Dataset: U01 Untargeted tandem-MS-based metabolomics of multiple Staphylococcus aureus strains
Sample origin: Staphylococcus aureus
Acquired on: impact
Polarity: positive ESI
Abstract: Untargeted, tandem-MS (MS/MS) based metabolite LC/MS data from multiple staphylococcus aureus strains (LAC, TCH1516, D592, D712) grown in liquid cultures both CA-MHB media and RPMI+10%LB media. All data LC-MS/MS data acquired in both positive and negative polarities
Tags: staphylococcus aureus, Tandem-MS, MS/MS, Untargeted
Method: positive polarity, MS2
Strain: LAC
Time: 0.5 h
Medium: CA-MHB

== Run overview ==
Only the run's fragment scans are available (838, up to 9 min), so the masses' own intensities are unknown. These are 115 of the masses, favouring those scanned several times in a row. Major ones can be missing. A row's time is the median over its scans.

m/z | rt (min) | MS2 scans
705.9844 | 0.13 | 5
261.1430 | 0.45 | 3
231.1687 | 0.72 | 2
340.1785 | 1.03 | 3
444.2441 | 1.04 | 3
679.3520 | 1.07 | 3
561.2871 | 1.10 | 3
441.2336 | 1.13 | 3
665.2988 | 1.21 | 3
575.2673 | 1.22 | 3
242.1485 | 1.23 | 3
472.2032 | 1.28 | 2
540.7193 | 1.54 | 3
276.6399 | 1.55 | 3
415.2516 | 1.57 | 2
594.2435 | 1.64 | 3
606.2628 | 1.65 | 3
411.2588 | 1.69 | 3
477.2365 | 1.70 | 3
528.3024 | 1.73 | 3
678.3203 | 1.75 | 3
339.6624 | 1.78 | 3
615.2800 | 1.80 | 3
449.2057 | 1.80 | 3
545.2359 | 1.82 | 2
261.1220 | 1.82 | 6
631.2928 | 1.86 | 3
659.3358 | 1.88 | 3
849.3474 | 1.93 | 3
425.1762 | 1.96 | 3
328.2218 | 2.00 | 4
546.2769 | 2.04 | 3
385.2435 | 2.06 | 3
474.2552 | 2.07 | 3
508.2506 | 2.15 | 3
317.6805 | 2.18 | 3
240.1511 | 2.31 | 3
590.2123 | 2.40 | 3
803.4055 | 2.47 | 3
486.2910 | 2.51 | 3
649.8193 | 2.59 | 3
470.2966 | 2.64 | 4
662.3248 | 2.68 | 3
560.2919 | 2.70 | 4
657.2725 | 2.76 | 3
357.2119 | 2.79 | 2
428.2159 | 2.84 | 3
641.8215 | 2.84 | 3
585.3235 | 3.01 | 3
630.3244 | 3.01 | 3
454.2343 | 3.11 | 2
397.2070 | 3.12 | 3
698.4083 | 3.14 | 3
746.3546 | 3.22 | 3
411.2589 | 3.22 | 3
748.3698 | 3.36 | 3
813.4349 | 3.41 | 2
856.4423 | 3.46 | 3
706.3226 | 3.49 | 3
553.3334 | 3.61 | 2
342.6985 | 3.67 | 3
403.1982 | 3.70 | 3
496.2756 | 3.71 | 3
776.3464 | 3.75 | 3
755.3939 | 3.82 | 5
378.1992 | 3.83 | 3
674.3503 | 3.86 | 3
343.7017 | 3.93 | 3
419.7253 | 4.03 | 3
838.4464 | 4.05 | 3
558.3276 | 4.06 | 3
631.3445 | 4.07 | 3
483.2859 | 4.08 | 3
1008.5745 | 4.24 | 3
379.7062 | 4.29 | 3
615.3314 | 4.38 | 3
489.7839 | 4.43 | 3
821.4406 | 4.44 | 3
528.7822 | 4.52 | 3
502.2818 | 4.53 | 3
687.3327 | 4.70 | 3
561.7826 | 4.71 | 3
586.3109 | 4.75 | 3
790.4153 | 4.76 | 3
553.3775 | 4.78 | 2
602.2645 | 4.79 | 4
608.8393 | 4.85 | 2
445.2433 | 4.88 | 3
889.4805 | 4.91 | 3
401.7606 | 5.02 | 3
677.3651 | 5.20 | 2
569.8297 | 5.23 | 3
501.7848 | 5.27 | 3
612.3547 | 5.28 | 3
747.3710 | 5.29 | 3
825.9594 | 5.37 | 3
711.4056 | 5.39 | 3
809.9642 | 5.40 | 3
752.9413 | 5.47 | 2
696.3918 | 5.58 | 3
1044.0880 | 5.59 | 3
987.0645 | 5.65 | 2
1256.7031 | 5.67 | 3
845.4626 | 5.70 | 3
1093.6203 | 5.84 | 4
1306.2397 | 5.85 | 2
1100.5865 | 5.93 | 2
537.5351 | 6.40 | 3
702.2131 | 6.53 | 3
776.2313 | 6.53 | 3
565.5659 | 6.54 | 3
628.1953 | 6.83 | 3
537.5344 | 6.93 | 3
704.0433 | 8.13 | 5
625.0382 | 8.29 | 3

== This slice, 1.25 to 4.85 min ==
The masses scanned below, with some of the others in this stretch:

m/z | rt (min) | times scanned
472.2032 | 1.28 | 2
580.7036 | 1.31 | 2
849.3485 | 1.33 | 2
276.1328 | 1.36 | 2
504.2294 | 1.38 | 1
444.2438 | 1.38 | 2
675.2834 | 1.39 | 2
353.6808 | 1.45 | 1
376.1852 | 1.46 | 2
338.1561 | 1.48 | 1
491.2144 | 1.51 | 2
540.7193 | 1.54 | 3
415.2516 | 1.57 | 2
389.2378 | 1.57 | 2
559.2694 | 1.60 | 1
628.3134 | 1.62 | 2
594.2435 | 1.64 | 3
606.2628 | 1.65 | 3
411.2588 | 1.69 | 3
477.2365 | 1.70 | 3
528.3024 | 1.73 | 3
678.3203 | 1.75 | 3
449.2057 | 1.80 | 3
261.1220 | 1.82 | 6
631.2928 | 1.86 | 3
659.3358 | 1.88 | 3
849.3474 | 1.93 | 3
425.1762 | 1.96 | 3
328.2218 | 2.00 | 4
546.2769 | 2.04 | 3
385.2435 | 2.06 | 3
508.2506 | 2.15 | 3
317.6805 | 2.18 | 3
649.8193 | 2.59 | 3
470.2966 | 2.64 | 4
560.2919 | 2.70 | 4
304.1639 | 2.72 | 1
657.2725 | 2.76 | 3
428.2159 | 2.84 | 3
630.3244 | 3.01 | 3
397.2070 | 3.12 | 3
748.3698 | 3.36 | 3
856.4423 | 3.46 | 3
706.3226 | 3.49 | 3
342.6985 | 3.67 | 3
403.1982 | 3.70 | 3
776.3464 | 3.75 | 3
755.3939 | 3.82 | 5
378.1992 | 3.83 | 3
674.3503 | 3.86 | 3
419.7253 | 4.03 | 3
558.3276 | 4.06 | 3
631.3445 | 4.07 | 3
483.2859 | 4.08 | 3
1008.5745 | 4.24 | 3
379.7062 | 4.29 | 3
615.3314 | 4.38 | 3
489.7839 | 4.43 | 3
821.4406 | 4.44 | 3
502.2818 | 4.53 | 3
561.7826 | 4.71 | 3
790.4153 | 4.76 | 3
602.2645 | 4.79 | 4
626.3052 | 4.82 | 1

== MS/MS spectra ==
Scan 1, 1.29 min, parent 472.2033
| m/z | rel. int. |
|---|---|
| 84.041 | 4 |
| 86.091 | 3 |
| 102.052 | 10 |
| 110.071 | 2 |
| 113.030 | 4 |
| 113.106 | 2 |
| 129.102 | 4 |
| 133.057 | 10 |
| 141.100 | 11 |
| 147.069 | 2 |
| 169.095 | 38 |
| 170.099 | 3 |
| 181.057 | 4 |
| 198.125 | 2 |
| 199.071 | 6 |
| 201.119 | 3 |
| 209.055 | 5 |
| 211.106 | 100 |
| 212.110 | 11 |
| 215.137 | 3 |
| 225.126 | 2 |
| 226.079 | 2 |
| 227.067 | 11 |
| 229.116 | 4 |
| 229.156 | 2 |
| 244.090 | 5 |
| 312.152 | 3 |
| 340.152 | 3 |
Ion formula probably C19H30N5O9+. (p = 0.59).
Peak formulas, by exact mass: 169.095 = C8H13N2O2+ | 199.071 = C8H11N2O4+ | 209.055 = C9H9N2O4+ | 211.106 = C10H15N2O3+ | 244.090 = C9H14N3O5+

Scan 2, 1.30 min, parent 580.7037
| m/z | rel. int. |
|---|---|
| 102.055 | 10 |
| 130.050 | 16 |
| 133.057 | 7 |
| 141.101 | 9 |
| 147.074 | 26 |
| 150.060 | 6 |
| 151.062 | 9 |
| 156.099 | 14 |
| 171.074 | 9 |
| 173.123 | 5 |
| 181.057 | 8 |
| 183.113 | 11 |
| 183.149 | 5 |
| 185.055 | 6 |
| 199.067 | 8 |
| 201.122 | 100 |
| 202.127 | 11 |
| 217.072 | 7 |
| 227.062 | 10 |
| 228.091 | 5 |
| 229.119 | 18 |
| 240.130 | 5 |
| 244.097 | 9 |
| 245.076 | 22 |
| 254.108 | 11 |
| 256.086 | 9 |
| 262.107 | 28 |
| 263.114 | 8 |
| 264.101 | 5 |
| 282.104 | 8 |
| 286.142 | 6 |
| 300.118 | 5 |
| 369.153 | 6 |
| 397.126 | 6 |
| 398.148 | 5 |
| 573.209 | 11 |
By mass alone: 147.074 C5H11N2O3+, 102.055 C4H8NO2+. No formula scored well. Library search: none.

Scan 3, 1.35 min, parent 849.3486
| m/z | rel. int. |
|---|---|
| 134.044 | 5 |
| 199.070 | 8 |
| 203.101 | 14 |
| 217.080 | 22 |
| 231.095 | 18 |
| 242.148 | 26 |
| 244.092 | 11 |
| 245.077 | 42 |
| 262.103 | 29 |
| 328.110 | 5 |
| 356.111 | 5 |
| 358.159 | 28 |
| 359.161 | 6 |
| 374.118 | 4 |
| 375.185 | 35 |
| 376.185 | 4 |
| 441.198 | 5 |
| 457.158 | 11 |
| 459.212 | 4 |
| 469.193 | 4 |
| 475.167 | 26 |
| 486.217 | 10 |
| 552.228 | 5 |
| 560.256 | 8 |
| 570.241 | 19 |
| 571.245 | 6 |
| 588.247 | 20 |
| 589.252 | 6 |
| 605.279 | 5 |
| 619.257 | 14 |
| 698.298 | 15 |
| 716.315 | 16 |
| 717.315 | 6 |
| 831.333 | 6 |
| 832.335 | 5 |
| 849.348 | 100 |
Ion formula probably C33H53N8O18+. (p = 0.67).
Peak formulas, by exact mass: 134.044 = C4H8NO4+ | 203.101 = C8H15N2O4+ | 242.148 = C11H20N3O3+ | 831.333 = C33H51N8O17+ (loss of H2O) | 849.348 = C33H53N8O18+ precursor

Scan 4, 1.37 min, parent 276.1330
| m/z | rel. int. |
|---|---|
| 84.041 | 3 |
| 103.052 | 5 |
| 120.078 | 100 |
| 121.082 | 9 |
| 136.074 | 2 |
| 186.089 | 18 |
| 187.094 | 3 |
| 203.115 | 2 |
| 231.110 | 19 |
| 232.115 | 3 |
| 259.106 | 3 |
[M+H]+ of C14H17N3O3; a weak lead is Cyclo(S-Phe-S-Gln), NC(=O)CCC1NC(=O)C(Cc2ccccc2)NC1=O or something close to it. (p = 0.66). Class: Carboxylic acids and derivatives.
Peak formulas, by exact mass: 103.052 = C8H7+ | 186.089 = C12H12NO+ (loss of C2H6N2O2) | 231.110 = C13H15N2O2+ (loss of CH3NO)

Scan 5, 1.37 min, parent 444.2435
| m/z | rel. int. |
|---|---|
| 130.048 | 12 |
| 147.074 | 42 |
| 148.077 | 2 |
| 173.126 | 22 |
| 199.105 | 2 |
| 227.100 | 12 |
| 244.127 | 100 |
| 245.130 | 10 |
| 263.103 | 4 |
C19H34N5O7+; most likely C19H33N5O7 as [M+H]+. No structure assigned. (p = 1.00).
Peak formulas, by exact mass: 227.100 = C10H15N2O4+ | 244.127 = C10H18N3O4+
Structure candidates for C19H33N5O7 [M+H]+, most likely first: 0.13 CCC(C)C(NC(=O)C(N)CO)C(=O)N1CCCC1C(=O)NC(CCC(N)=O)C(=O)O (in silico) | 0.06 CC(C)CC(NC(=O)C(N)CO)C(=O)N1CCCC1C(=O)NC(CCC(N)=O)C(=O)O (in silico) | 0.81 not listed

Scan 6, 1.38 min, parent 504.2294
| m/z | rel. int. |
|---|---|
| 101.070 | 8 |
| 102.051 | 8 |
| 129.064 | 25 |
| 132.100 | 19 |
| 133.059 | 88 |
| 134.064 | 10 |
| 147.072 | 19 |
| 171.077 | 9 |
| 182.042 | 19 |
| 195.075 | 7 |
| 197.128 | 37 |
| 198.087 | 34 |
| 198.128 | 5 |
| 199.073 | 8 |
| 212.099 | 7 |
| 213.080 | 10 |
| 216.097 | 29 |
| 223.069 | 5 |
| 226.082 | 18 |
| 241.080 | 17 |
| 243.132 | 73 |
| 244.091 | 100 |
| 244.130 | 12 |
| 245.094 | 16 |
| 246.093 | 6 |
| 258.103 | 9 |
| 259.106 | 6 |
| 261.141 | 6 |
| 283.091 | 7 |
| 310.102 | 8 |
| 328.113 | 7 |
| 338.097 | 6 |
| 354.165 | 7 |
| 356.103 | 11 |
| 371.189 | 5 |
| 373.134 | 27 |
C20H34N5O10+; most likely C20H33N5O10 as [M+H]+. No structure assigned. (p = 0.96).
Peak formulas, by exact mass: 101.070 = C4H9N2O+ | 171.077 = C7H11N2O3+ | 195.075 = C9H11N2O3+ | 197.128 = C10H17N2O2+ | 198.087 = C8H12N3O3+ | 198.128 = C14H16N+ | 213.080 = C4H13N4O6+ | 216.097 = C8H14N3O4+ | 223.069 = C10H11N2O4+ | 226.082 = C9H12N3O4+ | 241.080 = C10H13N2O5+ | 243.132 = C11H19N2O4+ | 244.091 = C9H14N3O5+ | 259.106 = C14H15N2O3+ | 283.091 = C12H15N2O6+ | 310.102 = C13H16N3O6+ | 328.113 = C13H18N3O7+ | 354.165 = C16H24N3O6+ | 356.103 = C9H18N5O10+ | 373.134 = C14H21N4O8+

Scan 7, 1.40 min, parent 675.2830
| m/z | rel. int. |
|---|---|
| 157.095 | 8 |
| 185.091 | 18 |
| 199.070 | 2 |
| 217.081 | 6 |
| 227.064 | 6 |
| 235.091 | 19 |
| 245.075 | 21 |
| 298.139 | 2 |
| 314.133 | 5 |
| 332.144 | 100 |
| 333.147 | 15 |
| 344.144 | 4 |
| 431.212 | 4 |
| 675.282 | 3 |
C27H43N6O14+; most likely C27H42N6O14 as [M+H]+. No structure assigned. (p = 0.99).
Peak formulas, by exact mass: 185.091 = C8H13N2O3+ | 227.064 = C9H11N2O5+ | 314.133 = C13H20N3O6+ | 675.282 = C27H43N6O14+ precursor

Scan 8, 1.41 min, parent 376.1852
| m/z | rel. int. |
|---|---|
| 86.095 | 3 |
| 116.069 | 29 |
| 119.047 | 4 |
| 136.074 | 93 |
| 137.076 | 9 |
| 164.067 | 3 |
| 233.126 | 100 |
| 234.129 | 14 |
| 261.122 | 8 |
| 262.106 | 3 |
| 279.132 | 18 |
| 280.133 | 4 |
[M+H]+ of C19H25N3O5; a weak lead is Pro-Tyr-Pro, O=C(NC(Cc1ccc(O)cc1)C(=O)N1CCCC1C(=O)O)C1CCCN1 or something close to it. (p = 0.64).
Peak formulas, by exact mass: 116.069 = C5H10NO2+ | 233.126 = C13H17N2O2+ | 261.122 = C14H17N2O3+ | 279.132 = C14H19N2O4+ (loss of C5H7NO)

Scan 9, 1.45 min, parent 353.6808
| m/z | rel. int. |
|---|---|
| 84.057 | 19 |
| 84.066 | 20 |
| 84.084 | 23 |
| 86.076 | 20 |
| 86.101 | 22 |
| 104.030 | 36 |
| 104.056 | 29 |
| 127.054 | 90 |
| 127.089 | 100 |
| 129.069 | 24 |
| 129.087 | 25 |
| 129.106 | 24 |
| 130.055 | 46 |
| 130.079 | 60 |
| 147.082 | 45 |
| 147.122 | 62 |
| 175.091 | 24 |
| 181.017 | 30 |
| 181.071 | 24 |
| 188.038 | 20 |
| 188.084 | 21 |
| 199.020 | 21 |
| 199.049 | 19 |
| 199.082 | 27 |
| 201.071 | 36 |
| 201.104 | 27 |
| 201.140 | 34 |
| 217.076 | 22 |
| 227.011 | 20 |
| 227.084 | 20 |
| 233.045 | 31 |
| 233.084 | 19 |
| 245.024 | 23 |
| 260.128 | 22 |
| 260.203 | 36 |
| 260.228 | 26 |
By mass alone: 147.122 C5H15N4O+, 129.069 C10H9+, 127.054 C10H7+. No formula scored well. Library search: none.

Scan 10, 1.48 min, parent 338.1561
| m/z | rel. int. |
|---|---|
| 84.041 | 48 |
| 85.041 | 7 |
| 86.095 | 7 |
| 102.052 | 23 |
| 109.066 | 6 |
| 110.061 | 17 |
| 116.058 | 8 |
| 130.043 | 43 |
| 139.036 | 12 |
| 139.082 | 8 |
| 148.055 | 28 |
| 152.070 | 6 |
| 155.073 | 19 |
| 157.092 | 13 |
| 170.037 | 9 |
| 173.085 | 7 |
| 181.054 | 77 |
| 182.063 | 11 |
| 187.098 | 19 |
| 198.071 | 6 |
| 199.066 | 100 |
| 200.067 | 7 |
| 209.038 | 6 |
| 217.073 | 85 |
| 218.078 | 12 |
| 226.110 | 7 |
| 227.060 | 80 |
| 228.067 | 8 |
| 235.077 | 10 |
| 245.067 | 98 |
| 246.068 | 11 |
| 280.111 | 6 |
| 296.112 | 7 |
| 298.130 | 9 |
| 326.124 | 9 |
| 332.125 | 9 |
By mass alone: 109.066 C7H9O+, 86.095 C5H12N+. No formula scored well. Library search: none.

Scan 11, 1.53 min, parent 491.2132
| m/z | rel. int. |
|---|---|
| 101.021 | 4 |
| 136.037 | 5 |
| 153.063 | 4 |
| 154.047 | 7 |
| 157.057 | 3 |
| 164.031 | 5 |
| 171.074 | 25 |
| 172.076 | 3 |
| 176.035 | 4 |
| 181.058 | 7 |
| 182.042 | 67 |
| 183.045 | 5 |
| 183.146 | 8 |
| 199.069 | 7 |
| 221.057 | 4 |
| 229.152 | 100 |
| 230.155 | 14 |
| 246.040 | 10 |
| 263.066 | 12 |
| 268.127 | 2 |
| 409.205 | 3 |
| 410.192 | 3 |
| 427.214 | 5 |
C20H35N4O8S+; most likely C20H34N4O8S as [M+H]+. No structure assigned. (p = 0.98).
Peak formulas, by exact mass: 199.069 = C8H11N2O4+ | 229.152 = C11H21N2O3+ | 427.214 = C19H31N4O7+ (loss of CH4OS)

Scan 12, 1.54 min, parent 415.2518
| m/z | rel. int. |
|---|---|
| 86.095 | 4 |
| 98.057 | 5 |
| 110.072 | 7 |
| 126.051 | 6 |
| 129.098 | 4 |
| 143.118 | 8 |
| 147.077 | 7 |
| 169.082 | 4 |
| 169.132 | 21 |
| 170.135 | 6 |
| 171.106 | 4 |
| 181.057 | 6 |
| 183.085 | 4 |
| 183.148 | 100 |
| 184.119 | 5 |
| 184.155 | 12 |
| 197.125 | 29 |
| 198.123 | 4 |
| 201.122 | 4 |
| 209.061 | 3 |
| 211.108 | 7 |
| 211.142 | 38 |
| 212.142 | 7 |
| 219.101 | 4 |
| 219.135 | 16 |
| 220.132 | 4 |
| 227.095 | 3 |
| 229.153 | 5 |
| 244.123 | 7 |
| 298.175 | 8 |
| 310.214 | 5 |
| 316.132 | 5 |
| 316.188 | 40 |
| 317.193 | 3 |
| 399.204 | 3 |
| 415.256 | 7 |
C19H35N4O6+; most likely C19H34N4O6 as [M+H]+. No structure assigned. (p = 0.90).
Peak formulas, by exact mass: 86.095 = C5H12N+ | 143.118 = C7H15N2O+ | 147.077 = C5H11N2O3+ | 169.082 = C4H13N2O5+ | 169.132 = C9H17N2O+ | 183.085 = C6H15O6+ | 183.148 = C10H19N2O+ | 197.125 = C5H17N4O4+ | 201.122 = C9H17N2O3+ | 211.142 = C11H19N2O2+ | 212.142 = C15H18N+ | 219.135 = C9H19N2O4+ | 229.153 = C11H21N2O3+ | 298.175 = C14H24N3O4+ | 415.256 = C19H35N4O6+ precursor

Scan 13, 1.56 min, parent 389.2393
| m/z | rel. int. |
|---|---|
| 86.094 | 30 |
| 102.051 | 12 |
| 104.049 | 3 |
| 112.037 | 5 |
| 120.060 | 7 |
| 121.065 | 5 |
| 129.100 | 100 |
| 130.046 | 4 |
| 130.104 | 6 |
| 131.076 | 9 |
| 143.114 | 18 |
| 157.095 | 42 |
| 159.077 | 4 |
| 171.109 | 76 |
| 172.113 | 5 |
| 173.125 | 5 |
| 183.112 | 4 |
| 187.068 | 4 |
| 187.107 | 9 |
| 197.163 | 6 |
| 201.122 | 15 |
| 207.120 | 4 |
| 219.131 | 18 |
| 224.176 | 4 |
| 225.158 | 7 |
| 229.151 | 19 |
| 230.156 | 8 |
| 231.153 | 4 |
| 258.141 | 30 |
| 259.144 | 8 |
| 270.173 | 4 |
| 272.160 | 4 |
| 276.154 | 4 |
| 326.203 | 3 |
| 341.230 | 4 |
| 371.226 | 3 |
The ion is C17H33N4O6+. This scan alone may not settle the call.

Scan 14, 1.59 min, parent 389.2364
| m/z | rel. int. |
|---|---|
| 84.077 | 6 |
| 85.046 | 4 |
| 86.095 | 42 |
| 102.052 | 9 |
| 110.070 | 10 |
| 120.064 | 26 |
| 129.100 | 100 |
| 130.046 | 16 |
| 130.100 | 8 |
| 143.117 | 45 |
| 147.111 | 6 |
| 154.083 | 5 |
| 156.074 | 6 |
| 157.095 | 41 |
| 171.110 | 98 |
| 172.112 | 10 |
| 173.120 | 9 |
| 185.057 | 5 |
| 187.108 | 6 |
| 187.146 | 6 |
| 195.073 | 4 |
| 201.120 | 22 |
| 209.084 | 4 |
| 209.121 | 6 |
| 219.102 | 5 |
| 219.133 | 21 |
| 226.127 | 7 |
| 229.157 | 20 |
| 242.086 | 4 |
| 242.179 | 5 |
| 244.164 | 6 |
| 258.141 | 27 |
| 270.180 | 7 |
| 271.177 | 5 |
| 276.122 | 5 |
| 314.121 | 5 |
C17H33N4O6+; most likely C17H32N4O6 as [M+H]+. No structure assigned.

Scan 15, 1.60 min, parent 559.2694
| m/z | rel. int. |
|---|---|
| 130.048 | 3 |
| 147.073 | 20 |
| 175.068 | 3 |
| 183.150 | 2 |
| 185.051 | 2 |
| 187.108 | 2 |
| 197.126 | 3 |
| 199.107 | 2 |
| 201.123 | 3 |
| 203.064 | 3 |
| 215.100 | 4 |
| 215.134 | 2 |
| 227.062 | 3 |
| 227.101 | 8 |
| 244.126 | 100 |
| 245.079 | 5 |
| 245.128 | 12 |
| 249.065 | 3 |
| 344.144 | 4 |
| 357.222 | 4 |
C23H39N6O10+; most likely C23H38N6O10 as [M+H]+. No structure assigned. (p = 0.92).
Peak formulas, by exact mass: 344.144 = C14H22N3O7+

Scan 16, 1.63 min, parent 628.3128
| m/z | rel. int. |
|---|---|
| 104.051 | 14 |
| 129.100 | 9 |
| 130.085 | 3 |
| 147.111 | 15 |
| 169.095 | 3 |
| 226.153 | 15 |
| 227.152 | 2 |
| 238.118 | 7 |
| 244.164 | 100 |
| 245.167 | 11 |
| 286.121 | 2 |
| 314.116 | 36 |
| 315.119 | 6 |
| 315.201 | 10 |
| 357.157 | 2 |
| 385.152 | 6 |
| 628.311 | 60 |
C27H46N7O8S+; most likely C27H45N7O8S as [M+H]+. No structure assigned. (p = 0.96).
Peak formulas, by exact mass: 226.153 = C11H20N3O2+ | 238.118 = C11H16N3O3+ | 244.164 = C11H22N3O3+ | 315.201 = C14H27N4O4+ | 385.152 = C16H25N4O5S+ | 628.311 = C27H46N7O8S+ precursor
Structure candidates for C27H45N7O8S [M+H]+, most likely first: 0.20 CSCCC(NC(=O)C(C)NC(=O)C1CCC(=O)N1)C(=O)NC(C)C(=O)N1CCCC1C(=O)NC(CCCCN)C(=O)O (in silico) | 0.80 not listed

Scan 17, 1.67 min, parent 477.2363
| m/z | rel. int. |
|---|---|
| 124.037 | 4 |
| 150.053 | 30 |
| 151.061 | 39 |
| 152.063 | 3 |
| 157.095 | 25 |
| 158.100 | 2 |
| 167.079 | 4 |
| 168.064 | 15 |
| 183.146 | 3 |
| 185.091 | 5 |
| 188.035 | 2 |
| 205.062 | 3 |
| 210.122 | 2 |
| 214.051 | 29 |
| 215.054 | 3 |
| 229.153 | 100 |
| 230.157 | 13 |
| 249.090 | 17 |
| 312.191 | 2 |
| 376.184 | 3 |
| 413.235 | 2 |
The ion is C20H37N4O7S+. (p = 0.95).
Peak formulas, by exact mass: 168.064 = C8H10NO3+ | 185.091 = C8H13N2O3+ | 214.051 = C9H12NO3S+ | 229.153 = C11H21N2O3+

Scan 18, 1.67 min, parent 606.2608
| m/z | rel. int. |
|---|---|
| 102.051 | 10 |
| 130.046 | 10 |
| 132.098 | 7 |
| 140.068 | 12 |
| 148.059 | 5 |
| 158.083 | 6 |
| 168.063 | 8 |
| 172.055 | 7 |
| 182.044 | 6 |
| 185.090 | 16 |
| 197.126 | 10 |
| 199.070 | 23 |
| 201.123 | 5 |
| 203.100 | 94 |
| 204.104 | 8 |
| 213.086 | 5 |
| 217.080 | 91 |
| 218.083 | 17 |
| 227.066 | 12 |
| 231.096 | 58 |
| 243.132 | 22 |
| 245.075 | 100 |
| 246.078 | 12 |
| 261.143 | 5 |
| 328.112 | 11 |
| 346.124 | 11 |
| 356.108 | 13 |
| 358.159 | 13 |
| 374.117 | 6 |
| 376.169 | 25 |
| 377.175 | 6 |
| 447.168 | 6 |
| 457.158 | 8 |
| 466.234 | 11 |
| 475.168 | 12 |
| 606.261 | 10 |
C24H40N5O13+; most likely C24H39N5O13 as [M+H]+. No structure assigned. (p = 0.95).
Peak formulas, by exact mass: 148.059 = C5H10NO4+ | 199.070 = C8H11N2O4+ | 201.123 = C9H17N2O3+ | 213.086 = C9H13N2O4+ | 217.080 = C8H13N2O5+ | 227.066 = C9H11N2O5+ | 231.096 = C9H15N2O5+ | 243.132 = C11H19N2O4+ | 245.075 = C9H13N2O6+ | 261.143 = C11H21N2O5+ | 328.112 = C13H18N3O7+ | 346.124 = C13H20N3O8+ | 356.108 = C14H18N3O8+ | 358.159 = C15H24N3O7+ | 447.168 = C17H27N4O10+ | 457.158 = C23H25N2O8+ | 606.261 = C24H40N5O13+ precursor

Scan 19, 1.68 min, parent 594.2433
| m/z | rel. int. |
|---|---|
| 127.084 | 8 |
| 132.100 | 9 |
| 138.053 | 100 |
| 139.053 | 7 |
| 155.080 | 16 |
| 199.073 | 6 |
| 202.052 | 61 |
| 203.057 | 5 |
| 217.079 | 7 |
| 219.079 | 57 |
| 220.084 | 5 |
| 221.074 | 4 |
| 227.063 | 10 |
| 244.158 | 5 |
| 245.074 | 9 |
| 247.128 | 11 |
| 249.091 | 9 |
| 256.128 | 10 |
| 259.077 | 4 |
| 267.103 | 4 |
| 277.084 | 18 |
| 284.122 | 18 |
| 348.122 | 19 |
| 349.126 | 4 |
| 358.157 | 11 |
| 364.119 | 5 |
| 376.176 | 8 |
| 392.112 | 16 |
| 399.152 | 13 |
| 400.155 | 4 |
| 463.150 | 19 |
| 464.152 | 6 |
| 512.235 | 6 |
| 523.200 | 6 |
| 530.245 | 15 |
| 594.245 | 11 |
C23H40N5O11S+; most likely C23H39N5O11S as [M+H]+. No structure assigned. (p = 0.92).
Peak formulas, by exact mass: 138.053 = C7H8NO2+ | 202.052 = C8H12NO3S+ | 244.158 = C10H22N5S+ | 247.128 = C10H19N2O5+ | 256.128 = C11H18N3O4+ | 267.103 = C14H19O3S+ | 364.119 = C14H22NO10+ | 392.112 = C14H22N3O8S+ | 523.200 = C20H35N4O10S+ (loss of C3H5NO) | 594.245 = C23H40N5O11S+ precursor

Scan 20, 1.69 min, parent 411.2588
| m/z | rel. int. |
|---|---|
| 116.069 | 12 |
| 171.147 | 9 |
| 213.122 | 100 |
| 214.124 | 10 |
[M+H]+ of C20H34N4O5; probably CC(C)C(N)C(=O)NC(C(=O)N1CCCC1C(=O)N1CCCC1C(=O)O)C(C)C or a near isomer. (p = 0.78). Class: Polypeptides.
Peak formulas, by exact mass: 171.147 = C9H19N2O+ | 213.122 = C10H17N2O3+

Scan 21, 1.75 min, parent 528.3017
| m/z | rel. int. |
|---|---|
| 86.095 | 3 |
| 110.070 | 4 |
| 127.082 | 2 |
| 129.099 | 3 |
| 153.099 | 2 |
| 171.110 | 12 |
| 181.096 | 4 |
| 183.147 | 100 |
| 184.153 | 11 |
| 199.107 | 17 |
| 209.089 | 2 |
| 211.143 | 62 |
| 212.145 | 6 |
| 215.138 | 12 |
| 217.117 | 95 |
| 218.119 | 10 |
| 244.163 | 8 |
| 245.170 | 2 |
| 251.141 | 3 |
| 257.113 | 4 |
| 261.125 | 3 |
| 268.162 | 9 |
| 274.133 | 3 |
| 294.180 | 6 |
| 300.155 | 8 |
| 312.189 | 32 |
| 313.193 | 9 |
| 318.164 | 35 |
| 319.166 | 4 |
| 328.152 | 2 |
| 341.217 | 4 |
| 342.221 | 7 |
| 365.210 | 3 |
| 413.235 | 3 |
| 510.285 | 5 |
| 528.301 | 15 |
C24H42N5O8+; most likely C24H41N5O8 as [M+H]+. No structure assigned. (p = 0.98). Class: Polypeptides.
Peak formulas, by exact mass: 199.107 = C9H15N2O3+ | 211.143 = C11H19N2O2+ | 215.138 = C10H19N2O3+ | 217.117 = C9H17N2O4+ | 244.163 = C11H22N3O3+ | 294.180 = C15H24N3O3+ | 300.155 = C13H22N3O5+ | 312.189 = C15H26N3O4+ | 318.164 = C13H24N3O6+ | 342.221 = C13H32N3O7+ | 528.301 = C24H42N5O8+ precursor
Structure candidates for C24H41N5O8 [M+H]+, most likely first: 0.13 CC(C)CC(NC(=O)C1CCCN1)C(=O)NC(C(=O)N1CCCC1C(=O)NC(C(=O)O)C(C)O)C(C)O (in silico) | 0.05 CCC(C)C(NC(=O)C1CCCN1)C(=O)NC(C(=O)N1CCCC1C(=O)NC(C(=O)O)C(C)O)C(C)O (in silico) | 0.82 not listed

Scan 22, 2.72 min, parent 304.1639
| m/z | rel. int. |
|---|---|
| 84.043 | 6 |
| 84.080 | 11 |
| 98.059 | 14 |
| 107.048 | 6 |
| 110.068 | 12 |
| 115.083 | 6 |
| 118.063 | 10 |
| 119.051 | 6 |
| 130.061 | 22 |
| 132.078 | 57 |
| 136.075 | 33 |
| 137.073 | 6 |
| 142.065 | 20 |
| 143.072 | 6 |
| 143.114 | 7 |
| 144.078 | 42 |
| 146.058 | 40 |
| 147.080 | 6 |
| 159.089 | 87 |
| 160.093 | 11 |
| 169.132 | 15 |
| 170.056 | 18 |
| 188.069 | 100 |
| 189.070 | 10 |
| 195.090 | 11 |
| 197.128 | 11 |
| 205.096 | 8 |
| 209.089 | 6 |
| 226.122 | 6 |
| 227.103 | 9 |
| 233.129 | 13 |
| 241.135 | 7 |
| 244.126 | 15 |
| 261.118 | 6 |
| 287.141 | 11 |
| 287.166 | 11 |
[M+H]+ of C16H21N3O3; a weak lead is Val-trp, CC(C)C(N)C(=O)NC(Cc1c[nH]c2ccccc12)C(=O)O or something close to it. (p = 0.57). Class: Carboxylic acids and derivatives.
Peak formulas, by exact mass: 84.043 = C4H6NO+ | 84.080 = C5H10N+ | 98.059 = C5H8NO+ | 107.048 = C7H7O+ | 118.063 = C8H8N+ | 130.061 = C4H8N3O2+ | 136.075 = C8H10NO+ | 142.065 = C10H8N+ | 146.058 = C9H8NO+ | 147.080 = C10H11O+ | 169.132 = C9H17N2O+ | 170.056 = C6H8N3O3+ | 188.069 = C11H10NO2+ | 195.090 = C13H11N2+ | 197.128 = C10H17N2O2+ | 205.096 = C11H13N2O2+ (loss of C5H9NO) | 226.122 = C15H16NO+ (loss of CH6N2O2) | 233.129 = C13H17N2O2+ (loss of C3H5NO)

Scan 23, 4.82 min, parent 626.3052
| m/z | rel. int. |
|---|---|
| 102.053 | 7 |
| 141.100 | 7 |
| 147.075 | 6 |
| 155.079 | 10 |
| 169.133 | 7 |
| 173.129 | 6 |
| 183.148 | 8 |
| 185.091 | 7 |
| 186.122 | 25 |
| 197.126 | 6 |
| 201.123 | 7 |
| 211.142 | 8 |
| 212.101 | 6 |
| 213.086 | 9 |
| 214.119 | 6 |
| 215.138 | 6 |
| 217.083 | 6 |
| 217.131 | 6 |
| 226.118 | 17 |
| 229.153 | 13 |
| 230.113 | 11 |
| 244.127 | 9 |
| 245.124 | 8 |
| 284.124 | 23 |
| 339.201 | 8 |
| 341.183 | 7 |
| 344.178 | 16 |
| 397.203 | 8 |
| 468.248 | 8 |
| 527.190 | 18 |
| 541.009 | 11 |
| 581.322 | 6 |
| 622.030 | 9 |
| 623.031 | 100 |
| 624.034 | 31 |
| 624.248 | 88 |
By mass alone: 147.075 C5H11N2O3+, 102.053 C4H8NO2+. No formula scored well. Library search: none.

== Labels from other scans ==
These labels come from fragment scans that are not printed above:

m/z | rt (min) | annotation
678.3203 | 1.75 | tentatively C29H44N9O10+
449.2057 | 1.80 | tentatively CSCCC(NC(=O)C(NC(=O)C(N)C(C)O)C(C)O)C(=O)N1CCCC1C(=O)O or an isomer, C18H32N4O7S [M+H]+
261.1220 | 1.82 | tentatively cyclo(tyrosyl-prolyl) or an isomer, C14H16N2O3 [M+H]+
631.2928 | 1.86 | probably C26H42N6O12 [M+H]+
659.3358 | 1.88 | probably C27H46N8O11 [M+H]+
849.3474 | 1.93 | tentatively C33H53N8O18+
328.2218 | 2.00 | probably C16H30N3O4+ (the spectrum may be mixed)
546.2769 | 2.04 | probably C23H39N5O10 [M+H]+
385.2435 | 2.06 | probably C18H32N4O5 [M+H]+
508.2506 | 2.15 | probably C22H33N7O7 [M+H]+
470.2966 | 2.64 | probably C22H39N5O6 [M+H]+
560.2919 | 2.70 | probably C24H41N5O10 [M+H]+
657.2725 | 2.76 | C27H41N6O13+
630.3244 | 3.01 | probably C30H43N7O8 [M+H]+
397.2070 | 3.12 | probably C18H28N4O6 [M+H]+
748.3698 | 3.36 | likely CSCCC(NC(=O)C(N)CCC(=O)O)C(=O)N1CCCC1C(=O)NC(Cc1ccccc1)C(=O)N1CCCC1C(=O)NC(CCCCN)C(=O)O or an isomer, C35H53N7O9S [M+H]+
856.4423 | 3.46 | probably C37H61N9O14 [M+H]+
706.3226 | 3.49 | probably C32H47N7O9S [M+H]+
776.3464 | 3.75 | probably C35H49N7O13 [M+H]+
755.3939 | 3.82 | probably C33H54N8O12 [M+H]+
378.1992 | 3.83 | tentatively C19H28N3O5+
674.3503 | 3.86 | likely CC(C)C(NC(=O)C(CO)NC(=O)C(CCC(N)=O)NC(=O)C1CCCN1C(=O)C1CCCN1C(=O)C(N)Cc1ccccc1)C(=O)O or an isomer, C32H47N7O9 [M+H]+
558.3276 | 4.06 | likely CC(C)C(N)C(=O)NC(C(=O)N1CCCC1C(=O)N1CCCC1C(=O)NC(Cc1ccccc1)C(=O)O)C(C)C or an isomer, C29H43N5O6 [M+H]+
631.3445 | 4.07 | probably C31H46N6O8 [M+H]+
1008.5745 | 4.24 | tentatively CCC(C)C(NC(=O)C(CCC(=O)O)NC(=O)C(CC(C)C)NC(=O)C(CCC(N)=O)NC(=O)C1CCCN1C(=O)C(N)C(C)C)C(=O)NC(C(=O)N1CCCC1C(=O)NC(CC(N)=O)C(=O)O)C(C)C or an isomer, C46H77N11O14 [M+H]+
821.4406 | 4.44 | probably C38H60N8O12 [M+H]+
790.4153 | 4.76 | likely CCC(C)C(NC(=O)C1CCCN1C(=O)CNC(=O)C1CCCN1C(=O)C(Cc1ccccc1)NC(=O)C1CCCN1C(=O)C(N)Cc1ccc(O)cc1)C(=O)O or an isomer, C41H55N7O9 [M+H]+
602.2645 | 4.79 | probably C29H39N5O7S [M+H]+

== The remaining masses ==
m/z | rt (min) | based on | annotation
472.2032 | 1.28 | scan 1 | tentatively C19H30N5O9+
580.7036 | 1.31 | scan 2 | no label
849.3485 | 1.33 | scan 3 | tentatively C33H53N8O18+
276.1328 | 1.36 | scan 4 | tentatively Cyclo(S-Phe-S-Gln) or an isomer, C14H17N3O3 [M+H]+
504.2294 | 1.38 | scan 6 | probably C20H33N5O10 [M+H]+
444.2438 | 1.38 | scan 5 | probably C19H33N5O7 [M+H]+
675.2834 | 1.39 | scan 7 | probably C27H42N6O14 [M+H]+
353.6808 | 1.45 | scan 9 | no label
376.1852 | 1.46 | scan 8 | tentatively Pro-Tyr-Pro or an isomer, C19H25N3O5 [M+H]+
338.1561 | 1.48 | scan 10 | no label
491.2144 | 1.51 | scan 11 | probably C20H34N4O8S [M+H]+
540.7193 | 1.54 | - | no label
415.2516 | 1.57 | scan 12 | probably C19H34N4O6 [M+H]+
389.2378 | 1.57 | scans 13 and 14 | probably C17H32N4O6 [M+H]+
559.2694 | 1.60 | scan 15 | probably C23H38N6O10 [M+H]+
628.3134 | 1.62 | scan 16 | probably C27H45N7O8S [M+H]+
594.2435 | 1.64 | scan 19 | probably C23H39N5O11S [M+H]+
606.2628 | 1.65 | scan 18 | probably C24H39N5O13 [M+H]+
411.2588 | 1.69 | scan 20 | likely CC(C)C(N)C(=O)NC(C(=O)N1CCCC1C(=O)N1CCCC1C(=O)O)C(C)C or an isomer, C20H34N4O5 [M+H]+
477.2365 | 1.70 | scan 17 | C20H37N4O7S+
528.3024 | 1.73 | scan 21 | probably C24H41N5O8 [M+H]+
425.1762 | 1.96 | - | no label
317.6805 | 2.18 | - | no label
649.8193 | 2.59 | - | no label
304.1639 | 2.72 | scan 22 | tentatively Val-trp or an isomer, C16H21N3O3 [M+H]+
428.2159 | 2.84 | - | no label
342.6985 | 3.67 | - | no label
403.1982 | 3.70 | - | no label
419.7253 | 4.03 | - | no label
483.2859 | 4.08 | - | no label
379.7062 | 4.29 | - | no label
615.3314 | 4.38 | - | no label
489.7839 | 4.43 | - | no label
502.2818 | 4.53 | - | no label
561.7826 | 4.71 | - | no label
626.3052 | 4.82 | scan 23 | no label